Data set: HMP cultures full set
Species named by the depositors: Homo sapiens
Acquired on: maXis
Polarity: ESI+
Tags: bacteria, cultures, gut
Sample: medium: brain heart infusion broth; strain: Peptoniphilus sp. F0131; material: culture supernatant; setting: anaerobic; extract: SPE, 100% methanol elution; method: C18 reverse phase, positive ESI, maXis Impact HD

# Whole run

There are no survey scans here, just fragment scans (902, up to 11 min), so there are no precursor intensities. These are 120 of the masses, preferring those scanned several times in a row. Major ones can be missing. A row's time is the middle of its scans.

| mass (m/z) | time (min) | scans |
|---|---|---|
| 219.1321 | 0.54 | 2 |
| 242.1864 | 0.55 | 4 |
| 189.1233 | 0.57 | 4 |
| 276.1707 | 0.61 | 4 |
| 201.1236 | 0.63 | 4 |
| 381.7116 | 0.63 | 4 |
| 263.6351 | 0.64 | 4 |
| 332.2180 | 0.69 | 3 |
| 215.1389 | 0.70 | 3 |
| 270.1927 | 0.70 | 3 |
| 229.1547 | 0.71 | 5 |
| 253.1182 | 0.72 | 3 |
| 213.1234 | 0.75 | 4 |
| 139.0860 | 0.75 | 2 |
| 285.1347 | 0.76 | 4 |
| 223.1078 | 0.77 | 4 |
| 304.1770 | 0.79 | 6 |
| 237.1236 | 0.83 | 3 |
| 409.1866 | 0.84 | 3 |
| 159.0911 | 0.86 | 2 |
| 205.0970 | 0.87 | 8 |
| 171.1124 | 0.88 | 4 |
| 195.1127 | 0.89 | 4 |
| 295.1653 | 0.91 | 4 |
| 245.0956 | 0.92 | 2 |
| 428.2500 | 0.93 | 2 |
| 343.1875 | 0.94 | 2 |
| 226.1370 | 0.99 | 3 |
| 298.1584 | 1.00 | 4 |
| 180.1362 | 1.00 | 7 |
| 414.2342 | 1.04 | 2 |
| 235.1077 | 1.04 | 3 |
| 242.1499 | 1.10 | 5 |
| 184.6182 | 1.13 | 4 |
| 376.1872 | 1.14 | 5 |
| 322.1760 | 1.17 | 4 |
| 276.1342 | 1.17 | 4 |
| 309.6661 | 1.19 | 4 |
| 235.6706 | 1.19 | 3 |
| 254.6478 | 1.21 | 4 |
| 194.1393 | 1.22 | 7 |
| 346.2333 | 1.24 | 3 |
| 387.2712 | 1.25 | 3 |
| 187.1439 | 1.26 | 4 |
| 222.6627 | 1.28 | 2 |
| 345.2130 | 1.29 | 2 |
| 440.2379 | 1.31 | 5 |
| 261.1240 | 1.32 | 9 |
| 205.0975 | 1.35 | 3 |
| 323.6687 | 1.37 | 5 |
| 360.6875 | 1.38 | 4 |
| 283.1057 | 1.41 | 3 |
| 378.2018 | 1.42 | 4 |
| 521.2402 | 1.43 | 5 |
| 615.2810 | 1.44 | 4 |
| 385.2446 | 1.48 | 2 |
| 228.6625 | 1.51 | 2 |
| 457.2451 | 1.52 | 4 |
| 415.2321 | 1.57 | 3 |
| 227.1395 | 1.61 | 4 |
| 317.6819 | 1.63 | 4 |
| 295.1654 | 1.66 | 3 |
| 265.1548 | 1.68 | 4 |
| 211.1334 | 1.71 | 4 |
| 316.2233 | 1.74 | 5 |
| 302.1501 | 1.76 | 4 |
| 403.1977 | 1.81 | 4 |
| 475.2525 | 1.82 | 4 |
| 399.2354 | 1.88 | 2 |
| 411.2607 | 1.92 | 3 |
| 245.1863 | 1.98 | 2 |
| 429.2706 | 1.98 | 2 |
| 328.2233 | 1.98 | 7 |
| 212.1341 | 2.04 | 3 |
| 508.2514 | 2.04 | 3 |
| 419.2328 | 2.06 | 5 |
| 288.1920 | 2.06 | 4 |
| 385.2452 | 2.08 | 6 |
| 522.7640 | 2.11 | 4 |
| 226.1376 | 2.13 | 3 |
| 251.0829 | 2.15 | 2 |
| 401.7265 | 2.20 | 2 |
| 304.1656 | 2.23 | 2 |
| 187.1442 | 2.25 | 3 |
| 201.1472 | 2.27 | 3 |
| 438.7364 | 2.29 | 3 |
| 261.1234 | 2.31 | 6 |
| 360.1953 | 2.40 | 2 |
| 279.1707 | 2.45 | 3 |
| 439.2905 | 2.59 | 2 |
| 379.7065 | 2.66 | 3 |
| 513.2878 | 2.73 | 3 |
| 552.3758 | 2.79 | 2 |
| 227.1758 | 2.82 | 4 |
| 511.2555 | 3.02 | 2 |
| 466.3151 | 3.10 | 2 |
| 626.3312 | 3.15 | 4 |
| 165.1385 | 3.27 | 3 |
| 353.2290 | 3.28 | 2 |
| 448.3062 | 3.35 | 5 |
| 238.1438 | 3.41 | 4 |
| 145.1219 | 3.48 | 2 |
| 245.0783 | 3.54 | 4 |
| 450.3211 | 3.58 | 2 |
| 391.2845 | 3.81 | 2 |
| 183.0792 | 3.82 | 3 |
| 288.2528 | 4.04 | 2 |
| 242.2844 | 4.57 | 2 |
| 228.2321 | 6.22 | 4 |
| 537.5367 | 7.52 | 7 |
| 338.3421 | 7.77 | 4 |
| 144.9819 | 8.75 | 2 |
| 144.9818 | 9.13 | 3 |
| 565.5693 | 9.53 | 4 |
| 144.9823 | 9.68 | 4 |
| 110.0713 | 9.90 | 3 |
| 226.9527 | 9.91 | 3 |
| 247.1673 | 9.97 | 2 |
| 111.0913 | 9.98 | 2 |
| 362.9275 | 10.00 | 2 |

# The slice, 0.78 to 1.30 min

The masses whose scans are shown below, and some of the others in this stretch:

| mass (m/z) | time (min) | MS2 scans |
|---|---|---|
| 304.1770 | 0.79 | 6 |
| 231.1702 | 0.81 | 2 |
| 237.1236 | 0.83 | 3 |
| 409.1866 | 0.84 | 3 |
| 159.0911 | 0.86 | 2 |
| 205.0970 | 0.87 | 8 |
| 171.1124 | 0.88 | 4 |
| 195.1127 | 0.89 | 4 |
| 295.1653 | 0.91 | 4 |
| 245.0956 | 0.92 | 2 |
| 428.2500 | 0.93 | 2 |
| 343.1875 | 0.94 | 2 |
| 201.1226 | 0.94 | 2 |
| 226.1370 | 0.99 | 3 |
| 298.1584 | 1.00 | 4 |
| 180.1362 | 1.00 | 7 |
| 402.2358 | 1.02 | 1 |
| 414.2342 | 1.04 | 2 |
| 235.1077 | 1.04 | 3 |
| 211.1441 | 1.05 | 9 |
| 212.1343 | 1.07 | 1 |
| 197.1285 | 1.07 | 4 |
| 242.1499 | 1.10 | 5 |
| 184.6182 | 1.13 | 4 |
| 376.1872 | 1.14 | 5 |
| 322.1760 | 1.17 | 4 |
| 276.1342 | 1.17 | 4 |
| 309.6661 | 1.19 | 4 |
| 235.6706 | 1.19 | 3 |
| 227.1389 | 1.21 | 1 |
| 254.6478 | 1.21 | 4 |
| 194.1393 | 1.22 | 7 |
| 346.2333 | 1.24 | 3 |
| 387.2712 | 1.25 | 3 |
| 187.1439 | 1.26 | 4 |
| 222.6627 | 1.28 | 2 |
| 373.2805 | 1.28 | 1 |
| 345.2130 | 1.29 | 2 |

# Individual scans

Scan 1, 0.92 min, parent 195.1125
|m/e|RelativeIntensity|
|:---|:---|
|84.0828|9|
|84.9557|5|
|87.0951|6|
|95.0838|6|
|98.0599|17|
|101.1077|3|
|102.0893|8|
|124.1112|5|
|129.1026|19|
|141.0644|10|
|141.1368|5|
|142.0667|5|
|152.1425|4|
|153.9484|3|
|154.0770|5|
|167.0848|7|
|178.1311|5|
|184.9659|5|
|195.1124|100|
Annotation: Tentative composition C10H15N2O2+.

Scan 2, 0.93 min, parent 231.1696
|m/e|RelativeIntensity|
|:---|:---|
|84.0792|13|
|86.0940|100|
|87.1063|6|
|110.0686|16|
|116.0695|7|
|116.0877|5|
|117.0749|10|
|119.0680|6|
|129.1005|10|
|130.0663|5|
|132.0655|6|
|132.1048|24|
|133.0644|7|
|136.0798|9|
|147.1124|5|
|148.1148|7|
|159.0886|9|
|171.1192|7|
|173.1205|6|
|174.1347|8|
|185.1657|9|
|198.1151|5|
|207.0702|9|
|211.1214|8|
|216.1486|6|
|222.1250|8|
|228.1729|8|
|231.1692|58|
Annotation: C11H23N2O3+; most likely C11H22N2O3 as [M+H]+. No structure assigned. Much of the strong signal is not assigned to this ion.

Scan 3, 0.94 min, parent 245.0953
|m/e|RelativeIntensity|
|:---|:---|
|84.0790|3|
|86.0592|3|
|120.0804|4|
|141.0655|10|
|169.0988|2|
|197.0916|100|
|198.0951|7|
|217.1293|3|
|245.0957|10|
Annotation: Tentatively CSCCC1NC(=O)C2CC(O)CN2C1=O or a related isomer (C10H16N2O3S, [M+H]+). Estimated probability 0.62. Class: Carboxylic acids and derivatives.
Fragment ions: 141.0655 C6H9N2O2+ (loss of C4H8OS) | 197.0916 C9H13N2O3+ (loss of CH4S) | 245.0957 precursor

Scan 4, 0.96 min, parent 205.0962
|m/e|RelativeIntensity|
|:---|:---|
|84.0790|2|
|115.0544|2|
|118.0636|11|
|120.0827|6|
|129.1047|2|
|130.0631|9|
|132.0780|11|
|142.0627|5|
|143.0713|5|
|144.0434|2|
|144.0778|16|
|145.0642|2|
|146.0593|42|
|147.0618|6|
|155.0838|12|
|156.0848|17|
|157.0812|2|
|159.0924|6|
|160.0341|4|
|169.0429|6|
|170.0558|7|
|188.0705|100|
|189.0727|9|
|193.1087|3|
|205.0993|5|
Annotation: C11H13N2O2+; most likely C11H12N2O2 as [M+H]+. No structure assigned. This scan alone may not settle the call. Estimated probability 0.84.
Chance of each structure for C11H12N2O2 [M+H]+: Tryptophan, NC(Cc1c[nH]c2ccccc12)C(=O)O, p=31% | 2-(1H-indol-3-ylmethylamino)acetic acid, O=C(O)CNCc1c[nH]c2ccccc12, p=3% | none of these, p=66%
Fragment ions: 118.0636 C8H8N+ (loss of C3H5NO2) | 146.0593 C9H8NO+ (loss of C2H5NO) | 188.0705 C11H10NO2+ (loss of NH3)

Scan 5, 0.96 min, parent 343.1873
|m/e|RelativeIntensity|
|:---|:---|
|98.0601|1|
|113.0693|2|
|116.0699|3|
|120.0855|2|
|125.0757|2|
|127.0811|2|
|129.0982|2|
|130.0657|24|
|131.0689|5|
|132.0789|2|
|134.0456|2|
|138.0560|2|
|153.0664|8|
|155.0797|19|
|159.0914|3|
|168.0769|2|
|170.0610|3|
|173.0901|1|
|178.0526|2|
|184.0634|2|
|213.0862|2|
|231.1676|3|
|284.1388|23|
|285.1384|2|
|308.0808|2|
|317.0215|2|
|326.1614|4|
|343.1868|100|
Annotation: Tentative composition C17H23N6O2+. Estimated probability 0.59.
Chance of each structure for C17H22N6O2 [M+H]+: NC(N)=NCCCC1NC(=O)C(Cc2c[nH]c3ccccc23)NC1=O, p=14% | none of these, p=86%
Fragment ions: 98.0601 C5H8NO+ | 116.0699 C5H10NO2+ | 130.0657 C9H8N+ | 134.0456 C5H4N5+ | 153.0664 C7H9N2O2+ (loss of C10H14N4) | 155.0797 C5H9N5O+• | 159.0914 C10H11N2+ (loss of C7H12N4O2) | 168.0769 C7H10N3O2+ (loss of C10H13N3) | 213.0862 C10H9N6+ (loss of C7H14O2) | 284.1388 C16H18N3O2+ (loss of CH5N3) | 326.1614 C17H20N5O2+ (loss of NH3) | 343.1868 precursor

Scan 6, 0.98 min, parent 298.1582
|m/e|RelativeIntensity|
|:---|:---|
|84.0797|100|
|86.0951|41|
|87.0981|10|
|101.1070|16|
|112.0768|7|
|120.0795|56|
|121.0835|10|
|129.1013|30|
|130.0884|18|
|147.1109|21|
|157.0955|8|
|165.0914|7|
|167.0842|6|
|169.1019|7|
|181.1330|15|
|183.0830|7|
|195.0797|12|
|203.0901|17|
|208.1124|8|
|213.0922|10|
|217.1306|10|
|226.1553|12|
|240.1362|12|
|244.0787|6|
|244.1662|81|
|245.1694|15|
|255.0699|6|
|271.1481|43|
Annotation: Losses from the precursor: HCN to 271.1481. By mass alone: 169.1019 C13H13+, 101.1070 C5H13N2+, 86.0951 C5H12N+, 84.0797 C5H10N+.

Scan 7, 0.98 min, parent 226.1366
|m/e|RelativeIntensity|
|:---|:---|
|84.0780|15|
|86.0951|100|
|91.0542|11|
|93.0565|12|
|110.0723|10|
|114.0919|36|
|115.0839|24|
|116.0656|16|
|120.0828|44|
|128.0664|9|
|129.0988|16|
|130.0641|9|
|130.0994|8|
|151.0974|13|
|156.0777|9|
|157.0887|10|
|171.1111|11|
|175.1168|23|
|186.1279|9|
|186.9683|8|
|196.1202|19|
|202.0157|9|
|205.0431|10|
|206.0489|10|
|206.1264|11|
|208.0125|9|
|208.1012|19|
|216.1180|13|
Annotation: By mass alone: 91.0542 C7H7+, 86.0951 C5H12N+.

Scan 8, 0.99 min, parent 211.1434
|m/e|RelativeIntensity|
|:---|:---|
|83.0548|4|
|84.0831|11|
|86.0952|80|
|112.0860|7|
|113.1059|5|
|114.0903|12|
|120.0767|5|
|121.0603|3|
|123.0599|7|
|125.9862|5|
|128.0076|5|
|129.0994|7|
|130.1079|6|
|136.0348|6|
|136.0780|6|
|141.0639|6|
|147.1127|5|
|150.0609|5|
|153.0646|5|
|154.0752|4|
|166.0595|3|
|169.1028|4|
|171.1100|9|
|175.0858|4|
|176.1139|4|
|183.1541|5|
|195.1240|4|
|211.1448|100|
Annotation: C11H19N2O2+; most likely C11H18N2O2 as [M+H]+. No structure assigned. Estimated probability 0.86.
Chance of each structure for C11H18N2O2 [M+H]+: Cyclo(proline-leucine), CC(C)CC1NC(=O)C2CCCN2C1=O, p=10% | none of these, p=90%
Fragment ions: 86.0952 C5H12N+ (loss of C6H7NO2) | 113.1059 C6H13N2+ (loss of C5H6O2) | 114.0903 C6H12NO+ (loss of C5H7NO) | 147.1127 C6H15N2O2+ (loss of C5H4) | 153.0646 C7H9N2O2+ (loss of C4H10) | 211.1448 precursor

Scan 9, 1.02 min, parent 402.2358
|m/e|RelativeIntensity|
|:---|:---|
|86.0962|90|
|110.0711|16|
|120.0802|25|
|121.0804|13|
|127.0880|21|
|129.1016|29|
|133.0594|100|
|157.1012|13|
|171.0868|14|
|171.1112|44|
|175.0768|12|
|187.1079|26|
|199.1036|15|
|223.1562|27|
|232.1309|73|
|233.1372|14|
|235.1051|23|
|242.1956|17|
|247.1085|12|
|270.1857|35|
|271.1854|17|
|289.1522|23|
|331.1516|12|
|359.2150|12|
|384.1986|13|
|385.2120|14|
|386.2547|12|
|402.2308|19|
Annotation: C17H32N5O6+; most likely C17H31N5O6 as [M+H]+. No structure assigned. This scan alone may not settle the call. Estimated probability 0.88.
Fragment ions: 86.0962 C5H12N+ | 110.0711 C5H8N3+ | 120.0802 C8H10N+ | 129.1016 C6H13N2O+ | 133.0594 C4H9N2O3+ | 157.1012 C12H13+ | 171.0868 C6H11N4O2+ | 171.1112 C8H15N2O2+ | 187.1079 C8H15N2O3+ | 199.1036 C4H15N4O5+ | 232.1309 C14H18NO2+ | 242.1956 C11H24N5O+ (loss of C6H8O5) | 384.1986 C17H28N4O6+• | 402.2308 precursor

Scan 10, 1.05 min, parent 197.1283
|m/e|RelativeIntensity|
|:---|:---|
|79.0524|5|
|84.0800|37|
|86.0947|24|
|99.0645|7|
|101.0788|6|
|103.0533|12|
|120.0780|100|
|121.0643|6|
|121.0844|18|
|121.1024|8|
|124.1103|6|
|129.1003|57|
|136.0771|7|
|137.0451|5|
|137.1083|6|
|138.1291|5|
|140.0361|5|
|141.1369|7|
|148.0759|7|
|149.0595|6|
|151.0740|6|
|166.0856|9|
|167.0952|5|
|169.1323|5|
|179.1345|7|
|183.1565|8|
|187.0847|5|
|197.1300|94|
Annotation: By mass alone: 84.0800 C5H10N+.

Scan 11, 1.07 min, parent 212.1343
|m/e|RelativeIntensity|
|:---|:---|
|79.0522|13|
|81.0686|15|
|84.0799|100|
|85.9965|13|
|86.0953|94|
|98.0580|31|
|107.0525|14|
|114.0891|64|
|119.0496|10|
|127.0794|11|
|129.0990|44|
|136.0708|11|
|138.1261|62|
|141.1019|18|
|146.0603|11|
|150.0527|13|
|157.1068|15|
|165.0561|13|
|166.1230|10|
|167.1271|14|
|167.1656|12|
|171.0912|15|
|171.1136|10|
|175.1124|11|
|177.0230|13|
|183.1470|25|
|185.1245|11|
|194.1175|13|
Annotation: By mass alone: 86.0953 C5H12N+, 84.0799 C5H10N+.

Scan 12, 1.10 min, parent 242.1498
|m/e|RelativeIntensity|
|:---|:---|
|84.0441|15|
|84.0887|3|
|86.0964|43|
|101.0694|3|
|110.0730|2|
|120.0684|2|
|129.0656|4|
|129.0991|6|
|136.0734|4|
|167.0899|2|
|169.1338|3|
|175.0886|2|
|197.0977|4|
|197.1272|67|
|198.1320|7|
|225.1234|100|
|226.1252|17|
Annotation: Tentatively CC(C)CC1NC(=O)C(CCC(N)=O)NC1=O or a related isomer (C11H19N3O3, [M+H]+). Estimated probability 0.61. Class: Carboxylic acids and derivatives.
Fragment ions: 84.0441 C4H6NO+ (loss of C7H14N2O2) | 86.0964 C5H12N+ (loss of C6H8N2O3) | 197.1272 C10H17N2O2+ (loss of CH3NO) | 225.1234 C11H17N2O3+ (loss of NH3)

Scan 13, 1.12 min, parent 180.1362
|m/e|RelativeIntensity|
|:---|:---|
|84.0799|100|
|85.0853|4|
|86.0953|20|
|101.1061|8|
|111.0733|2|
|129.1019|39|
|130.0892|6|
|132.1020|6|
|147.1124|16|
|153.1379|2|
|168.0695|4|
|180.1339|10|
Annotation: By mass alone: 86.0953 C5H12N+, 84.0799 C5H10N+.

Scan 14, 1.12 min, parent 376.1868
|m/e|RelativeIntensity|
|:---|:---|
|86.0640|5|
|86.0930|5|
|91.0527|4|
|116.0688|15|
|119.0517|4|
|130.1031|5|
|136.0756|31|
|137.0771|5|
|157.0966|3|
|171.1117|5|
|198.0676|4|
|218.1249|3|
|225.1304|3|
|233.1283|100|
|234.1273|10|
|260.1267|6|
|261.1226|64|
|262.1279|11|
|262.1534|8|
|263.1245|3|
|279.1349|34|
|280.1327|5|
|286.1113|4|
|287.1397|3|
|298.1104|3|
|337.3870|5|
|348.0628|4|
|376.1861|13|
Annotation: Likely Pro-Tyr-Pro, O=C(NC(Cc1ccc(O)cc1)C(=O)N1CCCC1C(=O)O)C1CCCN1 or a close isomer (C19H25N3O5, [M+H]+). Estimated probability 0.72.
Fragment ions: 136.0756 C8H10NO+ | 171.1117 C8H15N2O2+ | 233.1283 C13H17N2O2+ (loss of C6H9NO3) | 234.1273 C17H16N+ | 260.1267 C15H18NO3+ (loss of C4H8N2O2) | 261.1226 C14H17N2O3+ (loss of C5H9NO2) | 262.1534 C14H20N3O2+ (loss of C5H6O3) | 280.1327 C18H18NO2+ | 376.1861 precursor

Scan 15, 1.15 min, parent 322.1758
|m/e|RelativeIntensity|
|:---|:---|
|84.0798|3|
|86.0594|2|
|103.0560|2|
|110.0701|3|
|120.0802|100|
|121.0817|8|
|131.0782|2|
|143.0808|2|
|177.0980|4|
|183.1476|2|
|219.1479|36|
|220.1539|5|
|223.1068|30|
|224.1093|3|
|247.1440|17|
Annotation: Likely Val-Phe-Gly, CC(C)C(N)C(=O)NC(Cc1ccccc1)C(=O)NCC(=O)O or a close isomer (C16H23N3O4, [M+H]+). Estimated probability 0.77. Class: Polypeptides.
Fragment ions: 120.0802 C8H10N+ | 219.1479 C13H19N2O+ (loss of C3H5NO3) | 223.1068 C11H15N2O3+ (loss of C5H9NO) | 247.1440 C14H19N2O2+ (loss of C2H5NO2)

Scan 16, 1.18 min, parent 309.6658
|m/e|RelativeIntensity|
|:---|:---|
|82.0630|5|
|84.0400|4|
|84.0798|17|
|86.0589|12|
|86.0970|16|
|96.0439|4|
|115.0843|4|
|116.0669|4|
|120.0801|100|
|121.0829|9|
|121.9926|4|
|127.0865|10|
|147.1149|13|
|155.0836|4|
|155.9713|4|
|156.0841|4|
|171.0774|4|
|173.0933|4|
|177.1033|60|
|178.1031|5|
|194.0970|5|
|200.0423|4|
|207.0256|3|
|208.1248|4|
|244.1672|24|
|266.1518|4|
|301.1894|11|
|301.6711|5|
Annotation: By mass alone: 86.0970 C5H12N+, 86.0589 C4H8NO+, 84.0798 C5H10N+.

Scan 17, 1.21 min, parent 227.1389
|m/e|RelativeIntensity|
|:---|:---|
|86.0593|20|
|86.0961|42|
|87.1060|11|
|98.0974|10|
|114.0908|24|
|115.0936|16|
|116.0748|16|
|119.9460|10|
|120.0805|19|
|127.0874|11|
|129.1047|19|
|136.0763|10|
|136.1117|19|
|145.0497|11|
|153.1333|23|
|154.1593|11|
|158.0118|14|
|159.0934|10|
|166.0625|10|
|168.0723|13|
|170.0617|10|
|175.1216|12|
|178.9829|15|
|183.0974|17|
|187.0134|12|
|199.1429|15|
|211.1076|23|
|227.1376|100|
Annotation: Tentative composition C11H19N2O3+.

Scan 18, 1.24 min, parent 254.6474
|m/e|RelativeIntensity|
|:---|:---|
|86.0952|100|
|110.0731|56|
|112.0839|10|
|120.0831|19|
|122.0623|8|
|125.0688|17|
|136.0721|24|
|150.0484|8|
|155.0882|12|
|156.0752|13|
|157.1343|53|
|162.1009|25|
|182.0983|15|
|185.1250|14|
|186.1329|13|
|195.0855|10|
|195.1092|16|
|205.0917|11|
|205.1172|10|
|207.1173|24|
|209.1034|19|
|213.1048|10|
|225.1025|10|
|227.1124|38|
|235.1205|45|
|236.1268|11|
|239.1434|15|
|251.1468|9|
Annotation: Not annotated.

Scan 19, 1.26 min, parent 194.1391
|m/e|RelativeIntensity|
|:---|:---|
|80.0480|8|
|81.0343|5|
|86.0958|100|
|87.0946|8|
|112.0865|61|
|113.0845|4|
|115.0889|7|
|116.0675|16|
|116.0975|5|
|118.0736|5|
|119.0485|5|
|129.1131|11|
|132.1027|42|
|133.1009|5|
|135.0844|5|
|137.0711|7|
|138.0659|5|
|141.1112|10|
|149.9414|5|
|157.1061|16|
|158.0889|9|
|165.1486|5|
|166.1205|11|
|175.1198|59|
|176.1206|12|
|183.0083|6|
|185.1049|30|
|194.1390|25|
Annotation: C8H20NO4+; most likely C8H19NO4 as [M+H]+. No structure assigned. This scan alone may not settle the call. Estimated probability 0.73.
Fragment ions: 80.0480 C5H6N+ | 81.0343 C5H5O+ | 86.0958 C5H12N+ (loss of C3H8O4) | 132.1027 C6H14NO2+ (loss of C2H6O2) | 194.1390 precursor

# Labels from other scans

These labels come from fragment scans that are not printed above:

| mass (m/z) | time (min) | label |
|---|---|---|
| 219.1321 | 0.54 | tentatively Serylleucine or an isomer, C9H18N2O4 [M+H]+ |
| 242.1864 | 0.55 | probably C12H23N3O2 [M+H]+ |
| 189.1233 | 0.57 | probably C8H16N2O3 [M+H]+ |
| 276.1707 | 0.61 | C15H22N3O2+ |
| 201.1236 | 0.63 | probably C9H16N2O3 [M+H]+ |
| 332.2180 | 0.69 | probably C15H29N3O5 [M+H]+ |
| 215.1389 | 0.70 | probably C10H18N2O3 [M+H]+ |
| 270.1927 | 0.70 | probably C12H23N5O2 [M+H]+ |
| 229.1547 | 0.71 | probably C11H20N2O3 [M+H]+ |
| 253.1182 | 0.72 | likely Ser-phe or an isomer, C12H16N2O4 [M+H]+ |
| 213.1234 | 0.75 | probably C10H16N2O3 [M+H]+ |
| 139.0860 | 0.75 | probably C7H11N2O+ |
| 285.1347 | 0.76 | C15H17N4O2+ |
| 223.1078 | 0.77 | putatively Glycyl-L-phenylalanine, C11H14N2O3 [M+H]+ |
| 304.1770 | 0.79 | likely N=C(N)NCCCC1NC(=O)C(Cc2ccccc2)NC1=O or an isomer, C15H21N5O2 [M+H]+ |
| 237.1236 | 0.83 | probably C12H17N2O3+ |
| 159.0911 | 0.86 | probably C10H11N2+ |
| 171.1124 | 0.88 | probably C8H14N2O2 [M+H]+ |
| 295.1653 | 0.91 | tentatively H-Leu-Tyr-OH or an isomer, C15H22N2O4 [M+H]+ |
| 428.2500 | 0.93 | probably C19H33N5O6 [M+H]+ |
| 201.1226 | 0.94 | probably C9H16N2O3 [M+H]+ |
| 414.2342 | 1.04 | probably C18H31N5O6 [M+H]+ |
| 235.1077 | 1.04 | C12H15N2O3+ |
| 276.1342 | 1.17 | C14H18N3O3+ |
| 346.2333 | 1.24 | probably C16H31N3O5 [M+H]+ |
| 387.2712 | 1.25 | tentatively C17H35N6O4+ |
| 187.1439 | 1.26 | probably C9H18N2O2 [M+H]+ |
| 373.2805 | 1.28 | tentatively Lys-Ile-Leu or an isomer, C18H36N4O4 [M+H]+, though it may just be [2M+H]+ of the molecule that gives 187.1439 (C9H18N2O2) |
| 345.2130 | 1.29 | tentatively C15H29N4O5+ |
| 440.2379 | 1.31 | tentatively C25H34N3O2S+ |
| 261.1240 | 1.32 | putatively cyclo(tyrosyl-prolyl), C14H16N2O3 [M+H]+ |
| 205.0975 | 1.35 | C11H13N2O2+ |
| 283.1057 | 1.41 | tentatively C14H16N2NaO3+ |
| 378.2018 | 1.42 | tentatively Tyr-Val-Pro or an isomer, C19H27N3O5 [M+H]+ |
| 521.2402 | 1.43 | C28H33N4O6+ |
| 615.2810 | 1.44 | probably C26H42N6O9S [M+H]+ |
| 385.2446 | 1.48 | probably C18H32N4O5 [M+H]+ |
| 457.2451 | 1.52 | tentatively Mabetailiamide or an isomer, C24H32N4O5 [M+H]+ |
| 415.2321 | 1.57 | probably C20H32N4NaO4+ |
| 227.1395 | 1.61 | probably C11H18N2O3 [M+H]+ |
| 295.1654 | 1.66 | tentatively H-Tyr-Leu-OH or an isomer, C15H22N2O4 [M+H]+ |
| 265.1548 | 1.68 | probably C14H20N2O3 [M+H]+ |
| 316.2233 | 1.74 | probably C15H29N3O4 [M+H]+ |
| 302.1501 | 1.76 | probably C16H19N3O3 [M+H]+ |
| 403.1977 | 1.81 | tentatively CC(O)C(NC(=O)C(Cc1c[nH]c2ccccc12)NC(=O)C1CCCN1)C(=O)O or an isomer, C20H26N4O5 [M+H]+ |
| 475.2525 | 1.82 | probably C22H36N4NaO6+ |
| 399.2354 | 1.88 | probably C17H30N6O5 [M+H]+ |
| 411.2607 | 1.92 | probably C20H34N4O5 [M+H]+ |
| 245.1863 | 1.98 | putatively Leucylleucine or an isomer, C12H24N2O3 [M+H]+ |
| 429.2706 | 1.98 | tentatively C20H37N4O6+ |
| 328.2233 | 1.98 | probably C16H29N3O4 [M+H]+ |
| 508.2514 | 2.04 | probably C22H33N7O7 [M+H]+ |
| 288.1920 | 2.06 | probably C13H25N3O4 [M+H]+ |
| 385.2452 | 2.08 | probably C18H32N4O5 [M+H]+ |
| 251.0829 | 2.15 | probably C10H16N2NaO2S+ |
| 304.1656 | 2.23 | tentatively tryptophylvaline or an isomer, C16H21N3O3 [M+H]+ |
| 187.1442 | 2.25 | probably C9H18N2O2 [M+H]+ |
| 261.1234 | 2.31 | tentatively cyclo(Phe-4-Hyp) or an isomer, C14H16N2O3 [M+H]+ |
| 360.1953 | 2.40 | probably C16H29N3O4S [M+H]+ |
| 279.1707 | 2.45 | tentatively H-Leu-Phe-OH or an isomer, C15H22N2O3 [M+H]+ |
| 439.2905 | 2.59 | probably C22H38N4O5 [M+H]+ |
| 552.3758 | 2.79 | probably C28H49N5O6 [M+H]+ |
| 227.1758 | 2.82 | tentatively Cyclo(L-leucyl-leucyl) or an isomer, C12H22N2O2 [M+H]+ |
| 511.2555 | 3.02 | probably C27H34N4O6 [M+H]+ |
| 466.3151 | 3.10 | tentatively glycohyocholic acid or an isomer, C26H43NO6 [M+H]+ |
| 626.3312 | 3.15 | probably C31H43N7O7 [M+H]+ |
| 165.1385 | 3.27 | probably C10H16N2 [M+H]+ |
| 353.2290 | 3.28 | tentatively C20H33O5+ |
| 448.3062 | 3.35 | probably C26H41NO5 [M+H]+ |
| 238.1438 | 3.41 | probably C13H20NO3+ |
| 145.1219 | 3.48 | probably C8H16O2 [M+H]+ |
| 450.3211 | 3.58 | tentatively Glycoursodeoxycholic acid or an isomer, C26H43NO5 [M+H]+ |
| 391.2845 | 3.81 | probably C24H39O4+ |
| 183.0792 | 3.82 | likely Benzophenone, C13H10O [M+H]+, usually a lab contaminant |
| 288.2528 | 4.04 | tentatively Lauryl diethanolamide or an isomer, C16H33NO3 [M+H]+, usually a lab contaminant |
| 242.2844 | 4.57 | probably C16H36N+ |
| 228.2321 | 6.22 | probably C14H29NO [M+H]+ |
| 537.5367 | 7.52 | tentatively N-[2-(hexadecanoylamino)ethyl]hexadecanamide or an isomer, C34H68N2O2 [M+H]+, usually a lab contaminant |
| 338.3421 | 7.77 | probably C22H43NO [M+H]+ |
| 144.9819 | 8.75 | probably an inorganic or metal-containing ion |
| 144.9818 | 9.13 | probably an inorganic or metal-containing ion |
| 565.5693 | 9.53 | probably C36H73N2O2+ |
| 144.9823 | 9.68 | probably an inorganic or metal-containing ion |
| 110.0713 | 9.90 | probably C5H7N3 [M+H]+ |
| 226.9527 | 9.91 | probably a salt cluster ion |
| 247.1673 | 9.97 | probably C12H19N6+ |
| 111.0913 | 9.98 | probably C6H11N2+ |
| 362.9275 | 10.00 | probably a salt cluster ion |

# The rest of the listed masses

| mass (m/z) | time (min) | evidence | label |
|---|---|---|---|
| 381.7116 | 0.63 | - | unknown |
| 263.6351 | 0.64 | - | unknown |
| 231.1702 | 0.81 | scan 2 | probably C11H22N2O3 [M+H]+ (the spectrum may be mixed) |
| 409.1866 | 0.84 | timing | probably [2M+H]+ of the molecule that gives 205.0970 (C11H12N2O2) |
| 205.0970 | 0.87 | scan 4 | probably C11H12N2O2 [M+H]+ |
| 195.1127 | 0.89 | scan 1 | tentatively C10H15N2O2+ |
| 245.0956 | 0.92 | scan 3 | tentatively CSCCC1NC(=O)C2CC(O)CN2C1=O or an isomer, C10H16N2O3S [M+H]+ |
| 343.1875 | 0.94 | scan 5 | tentatively C17H23N6O2+ |
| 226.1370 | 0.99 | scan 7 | unknown |
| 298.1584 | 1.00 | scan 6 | unknown |
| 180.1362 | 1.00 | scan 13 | unknown |
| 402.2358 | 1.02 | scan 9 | probably C17H31N5O6 [M+H]+ |
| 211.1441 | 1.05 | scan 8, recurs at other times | probably C11H18N2O2 [M+H]+ (perhaps background, or a peak's tail) |
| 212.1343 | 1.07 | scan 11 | unknown |
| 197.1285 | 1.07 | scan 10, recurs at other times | unknown (perhaps background, or a peak's tail) |
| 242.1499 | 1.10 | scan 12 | tentatively CC(C)CC1NC(=O)C(CCC(N)=O)NC1=O or an isomer, C11H19N3O3 [M+H]+ |
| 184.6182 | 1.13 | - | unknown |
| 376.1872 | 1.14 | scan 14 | likely Pro-Tyr-Pro or an isomer, C19H25N3O5 [M+H]+ |
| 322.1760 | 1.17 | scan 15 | likely Val-Phe-Gly or an isomer, C16H23N3O4 [M+H]+ |
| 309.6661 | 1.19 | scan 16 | unknown |
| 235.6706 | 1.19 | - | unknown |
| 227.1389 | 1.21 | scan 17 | tentatively C11H19N2O3+ |
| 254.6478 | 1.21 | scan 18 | unknown |
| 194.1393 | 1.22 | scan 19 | probably C8H19NO4 [M+H]+ |
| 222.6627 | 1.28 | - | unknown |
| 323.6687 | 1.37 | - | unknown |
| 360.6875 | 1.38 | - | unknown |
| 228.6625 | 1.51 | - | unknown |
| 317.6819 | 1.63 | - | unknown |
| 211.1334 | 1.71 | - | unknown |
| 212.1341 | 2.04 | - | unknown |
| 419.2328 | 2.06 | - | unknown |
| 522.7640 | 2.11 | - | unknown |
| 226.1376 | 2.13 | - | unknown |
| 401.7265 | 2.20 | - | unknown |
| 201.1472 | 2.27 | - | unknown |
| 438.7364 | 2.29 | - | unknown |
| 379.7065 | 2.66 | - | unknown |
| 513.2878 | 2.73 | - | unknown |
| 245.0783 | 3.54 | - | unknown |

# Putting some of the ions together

- At 0.87 min, 2 masses probably come from one molecule, C11H12N2O2: 205.0970 [M+H]+ and 409.1866 [2M+H]+.